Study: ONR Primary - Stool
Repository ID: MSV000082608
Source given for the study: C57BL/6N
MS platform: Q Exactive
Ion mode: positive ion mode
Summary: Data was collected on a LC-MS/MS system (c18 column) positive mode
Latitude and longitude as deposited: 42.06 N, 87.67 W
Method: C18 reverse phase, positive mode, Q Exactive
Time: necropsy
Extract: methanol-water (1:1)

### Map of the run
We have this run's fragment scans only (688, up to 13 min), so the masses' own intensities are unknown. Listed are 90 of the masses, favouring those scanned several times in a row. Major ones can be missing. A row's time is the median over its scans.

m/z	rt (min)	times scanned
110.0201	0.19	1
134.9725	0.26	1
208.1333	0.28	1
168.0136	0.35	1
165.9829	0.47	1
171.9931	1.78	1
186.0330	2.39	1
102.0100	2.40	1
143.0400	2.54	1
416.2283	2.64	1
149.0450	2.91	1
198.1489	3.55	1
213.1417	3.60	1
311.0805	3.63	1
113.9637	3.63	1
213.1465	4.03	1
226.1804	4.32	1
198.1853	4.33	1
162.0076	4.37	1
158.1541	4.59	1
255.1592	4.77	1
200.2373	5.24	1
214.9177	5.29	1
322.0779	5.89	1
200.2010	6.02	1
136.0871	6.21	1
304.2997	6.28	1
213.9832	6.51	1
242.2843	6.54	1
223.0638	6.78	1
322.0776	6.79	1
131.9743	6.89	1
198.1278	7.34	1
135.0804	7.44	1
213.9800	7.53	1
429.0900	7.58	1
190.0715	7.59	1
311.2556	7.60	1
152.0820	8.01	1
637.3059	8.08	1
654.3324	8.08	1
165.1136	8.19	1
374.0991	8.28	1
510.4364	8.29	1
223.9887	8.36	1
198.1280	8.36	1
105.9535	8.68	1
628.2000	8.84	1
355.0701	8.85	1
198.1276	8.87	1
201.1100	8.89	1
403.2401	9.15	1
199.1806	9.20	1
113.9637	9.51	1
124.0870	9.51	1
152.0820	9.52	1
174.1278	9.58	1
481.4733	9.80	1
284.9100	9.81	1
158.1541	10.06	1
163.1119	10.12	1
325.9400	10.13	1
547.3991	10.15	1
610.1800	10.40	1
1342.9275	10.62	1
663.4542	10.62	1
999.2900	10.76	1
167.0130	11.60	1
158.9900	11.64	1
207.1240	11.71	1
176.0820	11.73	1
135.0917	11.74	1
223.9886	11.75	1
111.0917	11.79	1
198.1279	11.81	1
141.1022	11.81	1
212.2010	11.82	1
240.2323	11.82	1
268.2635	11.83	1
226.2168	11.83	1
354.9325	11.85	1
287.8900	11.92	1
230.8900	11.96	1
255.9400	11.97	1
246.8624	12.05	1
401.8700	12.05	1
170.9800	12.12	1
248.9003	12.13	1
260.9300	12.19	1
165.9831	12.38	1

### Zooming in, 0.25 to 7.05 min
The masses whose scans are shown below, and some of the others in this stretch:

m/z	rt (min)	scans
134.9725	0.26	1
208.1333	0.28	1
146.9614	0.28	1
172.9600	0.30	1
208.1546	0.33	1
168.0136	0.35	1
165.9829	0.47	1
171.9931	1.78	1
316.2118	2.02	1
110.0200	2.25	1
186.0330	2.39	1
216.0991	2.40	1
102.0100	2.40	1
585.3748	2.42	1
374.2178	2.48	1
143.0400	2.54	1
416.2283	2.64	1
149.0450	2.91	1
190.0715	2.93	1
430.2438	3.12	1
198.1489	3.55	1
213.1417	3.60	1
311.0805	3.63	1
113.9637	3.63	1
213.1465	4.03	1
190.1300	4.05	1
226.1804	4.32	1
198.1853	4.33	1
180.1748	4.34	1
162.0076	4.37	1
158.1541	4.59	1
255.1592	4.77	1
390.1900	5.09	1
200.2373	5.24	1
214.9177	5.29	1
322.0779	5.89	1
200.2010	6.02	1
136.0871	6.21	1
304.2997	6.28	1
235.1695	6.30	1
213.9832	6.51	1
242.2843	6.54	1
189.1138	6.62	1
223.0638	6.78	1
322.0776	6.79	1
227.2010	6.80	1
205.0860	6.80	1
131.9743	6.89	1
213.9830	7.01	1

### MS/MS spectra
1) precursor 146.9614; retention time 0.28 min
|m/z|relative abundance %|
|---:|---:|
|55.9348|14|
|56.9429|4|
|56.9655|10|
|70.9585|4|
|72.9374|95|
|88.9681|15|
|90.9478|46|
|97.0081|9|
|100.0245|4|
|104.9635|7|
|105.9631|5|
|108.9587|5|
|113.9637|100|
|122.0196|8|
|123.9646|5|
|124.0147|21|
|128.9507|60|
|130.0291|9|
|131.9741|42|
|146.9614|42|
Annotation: Likely inorganic or metal-containing ion.

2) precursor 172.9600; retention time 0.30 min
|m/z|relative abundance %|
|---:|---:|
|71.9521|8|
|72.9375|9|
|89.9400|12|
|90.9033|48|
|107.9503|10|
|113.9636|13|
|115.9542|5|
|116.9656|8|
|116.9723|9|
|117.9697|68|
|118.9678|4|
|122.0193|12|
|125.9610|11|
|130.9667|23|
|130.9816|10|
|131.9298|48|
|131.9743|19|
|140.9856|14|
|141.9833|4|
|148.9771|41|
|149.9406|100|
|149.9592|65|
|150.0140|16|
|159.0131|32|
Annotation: Likely inorganic or metal-containing ion.

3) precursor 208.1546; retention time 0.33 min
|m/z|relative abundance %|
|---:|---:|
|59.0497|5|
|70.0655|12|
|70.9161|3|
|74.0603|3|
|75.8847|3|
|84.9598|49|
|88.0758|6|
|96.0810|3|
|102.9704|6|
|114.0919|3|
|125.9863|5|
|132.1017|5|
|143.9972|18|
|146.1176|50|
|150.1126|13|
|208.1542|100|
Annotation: Best ion formula, uncertain: C9H22NO4+.
Peak assignments: 59.0497: C3H7O+ | 70.0655: C4H8N+ | 74.0603: C3H8NO+ | 88.0758: C4H10NO+ | 96.0810: C6H10N+ | 114.0919: C6H12NO+ | 132.1017: C6H14NO2+ loss of C3H8O2 | 146.1176: C7H16NO2+ loss of C2H6O2 | 150.1126: C6H16NO3+ loss of C3H6O | 208.1542: C9H22NO4+ precursor

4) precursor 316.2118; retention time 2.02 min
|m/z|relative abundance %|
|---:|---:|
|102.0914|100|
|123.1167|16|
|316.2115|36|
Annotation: C16H30NO5+; most likely C16H29NO5 as [M+H]+. No structure assigned.
Peak assignments: 102.0914: C5H12NO+ | 123.1167: C9H15+ | 316.2115: C16H30NO5+ precursor

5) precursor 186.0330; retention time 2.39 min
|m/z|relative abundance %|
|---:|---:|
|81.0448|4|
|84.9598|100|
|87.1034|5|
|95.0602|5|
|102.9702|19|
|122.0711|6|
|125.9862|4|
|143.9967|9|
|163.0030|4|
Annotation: Ion formula C6H8N3O2S+; adduct and structure open. This scan alone may not settle the call. Much of the strong signal is not assigned to this ion.

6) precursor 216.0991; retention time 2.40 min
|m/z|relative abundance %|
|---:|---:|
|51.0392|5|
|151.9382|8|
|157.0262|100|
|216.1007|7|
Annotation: Best ion formula, uncertain: C11H15NNaO2+. Another ion of the same compound would help confirm this.
Peak assignments: 157.0262: C8H6NaO2+ loss of C3H9N | 216.1007: C11H15NNaO2+ precursor

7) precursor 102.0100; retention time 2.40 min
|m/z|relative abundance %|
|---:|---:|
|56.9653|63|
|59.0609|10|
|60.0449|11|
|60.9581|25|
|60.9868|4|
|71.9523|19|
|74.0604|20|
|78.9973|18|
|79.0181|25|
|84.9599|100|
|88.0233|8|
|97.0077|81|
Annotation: Likely calcium adduct ion: CaCH6N2O+.

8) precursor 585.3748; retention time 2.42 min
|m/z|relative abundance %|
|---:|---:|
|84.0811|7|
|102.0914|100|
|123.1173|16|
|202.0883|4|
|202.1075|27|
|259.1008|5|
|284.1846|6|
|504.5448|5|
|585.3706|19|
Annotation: Best ion formula, uncertain: C30H53N2O9+.
Possible structures for C30H52N2O9 [M+H]+ (probability): CC1(C)CC(OC(=O)CCC(=O)OC2CC(C)(C)N(CCOC(=O)CCC(=O)O)C(C)(C)C2)CC(C)(C)N1CCO (in silico) 0.10 | none of these 0.90
Peak assignments: 84.0811: C5H10N+ | 102.0914: C5H12NO+ | 123.1173: C9H15+ | 202.1075: C9H16NO4+ | 259.1008: C8H19O9+ | 284.1846: C15H26NO4+ | 585.3706: C30H53N2O9+ precursor

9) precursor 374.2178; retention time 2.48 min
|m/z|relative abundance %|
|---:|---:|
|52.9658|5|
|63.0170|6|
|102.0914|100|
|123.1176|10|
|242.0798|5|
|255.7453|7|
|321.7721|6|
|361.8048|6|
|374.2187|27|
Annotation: Ranked ion formulas (unconfirmed): C18H32NO7+ 0.45; C19H36NO2S2+ 0.09. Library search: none.

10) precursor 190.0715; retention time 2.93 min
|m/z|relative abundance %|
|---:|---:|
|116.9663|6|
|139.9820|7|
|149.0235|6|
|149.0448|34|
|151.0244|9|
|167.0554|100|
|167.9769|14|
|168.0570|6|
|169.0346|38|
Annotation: Likely siloxane background ion.

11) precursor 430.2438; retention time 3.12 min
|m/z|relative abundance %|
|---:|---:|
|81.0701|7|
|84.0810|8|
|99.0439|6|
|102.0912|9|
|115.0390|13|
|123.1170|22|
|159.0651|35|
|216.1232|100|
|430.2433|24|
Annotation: Likely COC(=O)CCC(=O)OCCN1C(C)(C)CC(OC(=O)CCC(=O)OC)CC1(C)C (C21H35NO8, [M+H]+). Likely class: Carboxylic acids and derivatives.
Possible structures for C21H35NO8 [M+H]+ (probability): COC(=O)CCC(=O)OCCN1C(C)(C)CC(OC(=O)CCC(=O)OC)CC1(C)C 0.78 | none of these 0.22
Peak assignments: 81.0701: C6H9+ | 84.0810: C5H10N+ tetrahydropyridinium (piperidine type) | 99.0439: C5H7O2+ | 102.0912: C5H12NO+ | 115.0390: C5H7O3+ | 123.1170: C9H15+ | 159.0651: C7H11O4+ | 216.1232: C10H18NO4+ | 430.2433: C21H36NO8+ precursor

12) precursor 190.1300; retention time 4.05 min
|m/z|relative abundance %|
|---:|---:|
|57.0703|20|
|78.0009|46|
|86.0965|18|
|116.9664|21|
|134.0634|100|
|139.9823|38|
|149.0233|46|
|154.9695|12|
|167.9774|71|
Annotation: Formula: undetermined. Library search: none.

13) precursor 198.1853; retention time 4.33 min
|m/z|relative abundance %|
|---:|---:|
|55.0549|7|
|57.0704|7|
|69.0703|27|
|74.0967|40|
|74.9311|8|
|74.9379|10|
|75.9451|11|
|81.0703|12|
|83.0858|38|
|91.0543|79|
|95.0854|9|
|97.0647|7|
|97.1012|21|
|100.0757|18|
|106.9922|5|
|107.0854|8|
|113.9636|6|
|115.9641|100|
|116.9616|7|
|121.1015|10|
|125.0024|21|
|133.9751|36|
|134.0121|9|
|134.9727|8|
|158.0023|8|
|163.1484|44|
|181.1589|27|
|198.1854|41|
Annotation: Ion formula C12H24NO+; adduct and structure open.
Peak assignments: 55.0549: C4H7+ | 57.0704: C4H9+ | 69.0703: C5H9+ | 74.0967: C4H12N+ | 81.0703: C6H9+ | 83.0858: C6H11+ | 91.0543: C7H7+ | 95.0854: C7H11+ | 97.0647: C6H9O+ | 97.1012: C7H13+ | 100.0757: C5H10NO+ loss of C7H14 | 107.0854: C8H11+ | 121.1015: C9H13+ | 163.1484: C12H19+ loss of H2O + NH3 | 181.1589: C12H21O+ loss of NH3 | 198.1854: C12H24NO+ precursor

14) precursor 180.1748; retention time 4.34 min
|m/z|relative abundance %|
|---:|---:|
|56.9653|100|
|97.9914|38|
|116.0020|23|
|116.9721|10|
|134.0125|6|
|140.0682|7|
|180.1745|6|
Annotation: Ion formula C12H22N+; adduct and structure open. May be an in-source fragment. Much of the strong signal is not assigned to this ion.

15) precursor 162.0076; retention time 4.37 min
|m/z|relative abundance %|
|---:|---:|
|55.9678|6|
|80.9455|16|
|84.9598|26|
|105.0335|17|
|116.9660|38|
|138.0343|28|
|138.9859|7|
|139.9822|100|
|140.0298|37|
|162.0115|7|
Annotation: Likely inorganic or metal-containing ion.

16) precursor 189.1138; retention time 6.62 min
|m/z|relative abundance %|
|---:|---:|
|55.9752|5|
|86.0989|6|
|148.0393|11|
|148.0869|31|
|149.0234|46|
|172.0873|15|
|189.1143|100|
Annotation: Ion formula C10H13N4+; adduct and structure open.

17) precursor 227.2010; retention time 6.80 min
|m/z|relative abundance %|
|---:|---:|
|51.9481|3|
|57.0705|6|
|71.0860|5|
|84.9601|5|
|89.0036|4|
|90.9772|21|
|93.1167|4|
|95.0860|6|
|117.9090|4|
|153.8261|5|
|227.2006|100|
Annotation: Ion formula C14H27O2+; adduct and structure open. This scan alone may not settle the call.

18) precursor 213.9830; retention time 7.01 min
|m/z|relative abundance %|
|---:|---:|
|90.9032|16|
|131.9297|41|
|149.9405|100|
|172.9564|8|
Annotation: Likely inorganic or metal-containing ion.

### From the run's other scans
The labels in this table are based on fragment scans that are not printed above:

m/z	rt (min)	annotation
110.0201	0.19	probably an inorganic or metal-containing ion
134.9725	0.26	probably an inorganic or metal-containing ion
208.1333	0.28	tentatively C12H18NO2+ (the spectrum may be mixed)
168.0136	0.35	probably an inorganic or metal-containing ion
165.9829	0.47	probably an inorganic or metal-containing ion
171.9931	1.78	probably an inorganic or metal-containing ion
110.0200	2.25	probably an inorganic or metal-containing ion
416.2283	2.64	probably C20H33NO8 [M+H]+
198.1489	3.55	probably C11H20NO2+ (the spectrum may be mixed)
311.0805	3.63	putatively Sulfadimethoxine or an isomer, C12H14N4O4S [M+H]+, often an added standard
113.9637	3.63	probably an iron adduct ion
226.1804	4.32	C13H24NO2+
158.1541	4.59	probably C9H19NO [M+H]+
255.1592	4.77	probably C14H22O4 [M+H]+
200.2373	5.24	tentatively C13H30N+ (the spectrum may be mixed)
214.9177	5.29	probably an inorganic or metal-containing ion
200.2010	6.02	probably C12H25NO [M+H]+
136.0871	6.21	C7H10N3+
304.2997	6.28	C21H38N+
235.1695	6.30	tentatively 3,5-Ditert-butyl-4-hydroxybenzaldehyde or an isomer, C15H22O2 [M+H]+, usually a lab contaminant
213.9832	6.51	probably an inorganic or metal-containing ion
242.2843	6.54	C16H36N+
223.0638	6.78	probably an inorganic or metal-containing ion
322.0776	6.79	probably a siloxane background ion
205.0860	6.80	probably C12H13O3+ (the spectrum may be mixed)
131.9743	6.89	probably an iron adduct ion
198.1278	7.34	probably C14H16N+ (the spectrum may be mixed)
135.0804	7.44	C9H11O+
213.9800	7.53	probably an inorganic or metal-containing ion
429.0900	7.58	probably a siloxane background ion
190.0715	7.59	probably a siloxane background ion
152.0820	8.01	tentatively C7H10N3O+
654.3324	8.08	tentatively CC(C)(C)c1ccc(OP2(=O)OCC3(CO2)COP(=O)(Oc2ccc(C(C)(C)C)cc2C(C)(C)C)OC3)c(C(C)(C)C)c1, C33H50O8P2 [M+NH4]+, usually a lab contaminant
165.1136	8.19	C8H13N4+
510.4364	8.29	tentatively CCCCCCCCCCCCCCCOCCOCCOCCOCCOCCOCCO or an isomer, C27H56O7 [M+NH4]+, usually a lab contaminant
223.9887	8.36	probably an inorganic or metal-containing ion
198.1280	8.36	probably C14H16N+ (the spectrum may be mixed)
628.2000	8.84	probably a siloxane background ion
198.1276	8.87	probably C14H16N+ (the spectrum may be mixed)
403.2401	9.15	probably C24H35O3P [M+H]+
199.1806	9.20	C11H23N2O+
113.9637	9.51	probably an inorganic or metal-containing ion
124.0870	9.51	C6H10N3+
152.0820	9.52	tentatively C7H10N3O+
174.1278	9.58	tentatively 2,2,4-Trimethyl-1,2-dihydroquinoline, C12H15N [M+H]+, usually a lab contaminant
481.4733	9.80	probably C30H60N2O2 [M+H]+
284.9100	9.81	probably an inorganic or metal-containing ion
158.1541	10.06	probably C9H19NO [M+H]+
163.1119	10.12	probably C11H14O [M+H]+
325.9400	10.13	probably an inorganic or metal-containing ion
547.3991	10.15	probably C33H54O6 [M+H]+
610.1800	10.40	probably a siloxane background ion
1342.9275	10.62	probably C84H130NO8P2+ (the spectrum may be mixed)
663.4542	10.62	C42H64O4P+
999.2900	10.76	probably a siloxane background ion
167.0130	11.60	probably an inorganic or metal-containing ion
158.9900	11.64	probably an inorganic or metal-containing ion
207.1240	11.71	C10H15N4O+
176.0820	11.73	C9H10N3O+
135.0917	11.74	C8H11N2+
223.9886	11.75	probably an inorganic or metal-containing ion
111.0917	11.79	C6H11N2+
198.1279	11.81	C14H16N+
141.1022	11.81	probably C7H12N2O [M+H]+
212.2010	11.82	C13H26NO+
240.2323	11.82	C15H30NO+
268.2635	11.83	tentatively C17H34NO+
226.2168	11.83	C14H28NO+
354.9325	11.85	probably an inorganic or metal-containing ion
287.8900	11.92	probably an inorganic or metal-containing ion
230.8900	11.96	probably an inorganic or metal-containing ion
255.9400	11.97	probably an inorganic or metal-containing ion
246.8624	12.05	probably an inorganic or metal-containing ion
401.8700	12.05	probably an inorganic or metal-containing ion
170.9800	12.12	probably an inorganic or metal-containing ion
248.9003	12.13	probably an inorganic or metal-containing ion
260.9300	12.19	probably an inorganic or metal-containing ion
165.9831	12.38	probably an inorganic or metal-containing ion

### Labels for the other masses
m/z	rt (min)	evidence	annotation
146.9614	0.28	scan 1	probably an inorganic or metal-containing ion
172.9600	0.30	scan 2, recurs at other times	probably an inorganic or metal-containing ion (perhaps background, or a peak's tail)
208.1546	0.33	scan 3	tentatively C9H22NO4+
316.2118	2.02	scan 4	probably C16H29NO5 [M+H]+
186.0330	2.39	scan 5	probably C6H8N3O2S+ (the spectrum may be mixed)
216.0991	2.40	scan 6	tentatively C11H15NNaO2+
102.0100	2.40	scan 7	probably a calcium adduct ion
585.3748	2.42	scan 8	tentatively C30H53N2O9+
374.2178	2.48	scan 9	no label
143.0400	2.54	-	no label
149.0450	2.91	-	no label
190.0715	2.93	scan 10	probably a siloxane background ion
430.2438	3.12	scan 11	likely COC(=O)CCC(=O)OCCN1C(C)(C)CC(OC(=O)CCC(=O)OC)CC1(C)C, C21H35NO8 [M+H]+, usually a lab contaminant
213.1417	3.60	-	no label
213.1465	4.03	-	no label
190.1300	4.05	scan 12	no label
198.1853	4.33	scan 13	C12H24NO+
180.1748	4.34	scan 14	probably C12H22N+ (the spectrum may be mixed)
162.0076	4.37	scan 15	probably an inorganic or metal-containing ion
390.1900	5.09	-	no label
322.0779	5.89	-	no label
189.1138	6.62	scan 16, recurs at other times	probably C10H13N4+ (perhaps background, or a peak's tail)
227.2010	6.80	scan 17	probably C14H27O2+
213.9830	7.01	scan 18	probably an inorganic or metal-containing ion
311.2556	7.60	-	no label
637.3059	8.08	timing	probably [M+H]+ of the molecule that gives 654.3324 (C33H50O8P2), usually a lab contaminant
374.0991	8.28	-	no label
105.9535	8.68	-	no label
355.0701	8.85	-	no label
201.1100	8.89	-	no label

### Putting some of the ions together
- At 8.08 min, 2 masses probably come from one molecule, tentatively CC(C)(C)c1ccc(OP2(=O)OCC3(CO2)COP(=O)(Oc2ccc(C(C)(C)C)cc2C(C)(C)C)OC3)c(C(C)(C)C)c1 (C33H50O8P2), usually a lab contaminant: 654.3324 [M+NH4]+ and 637.3059 [M+H]+.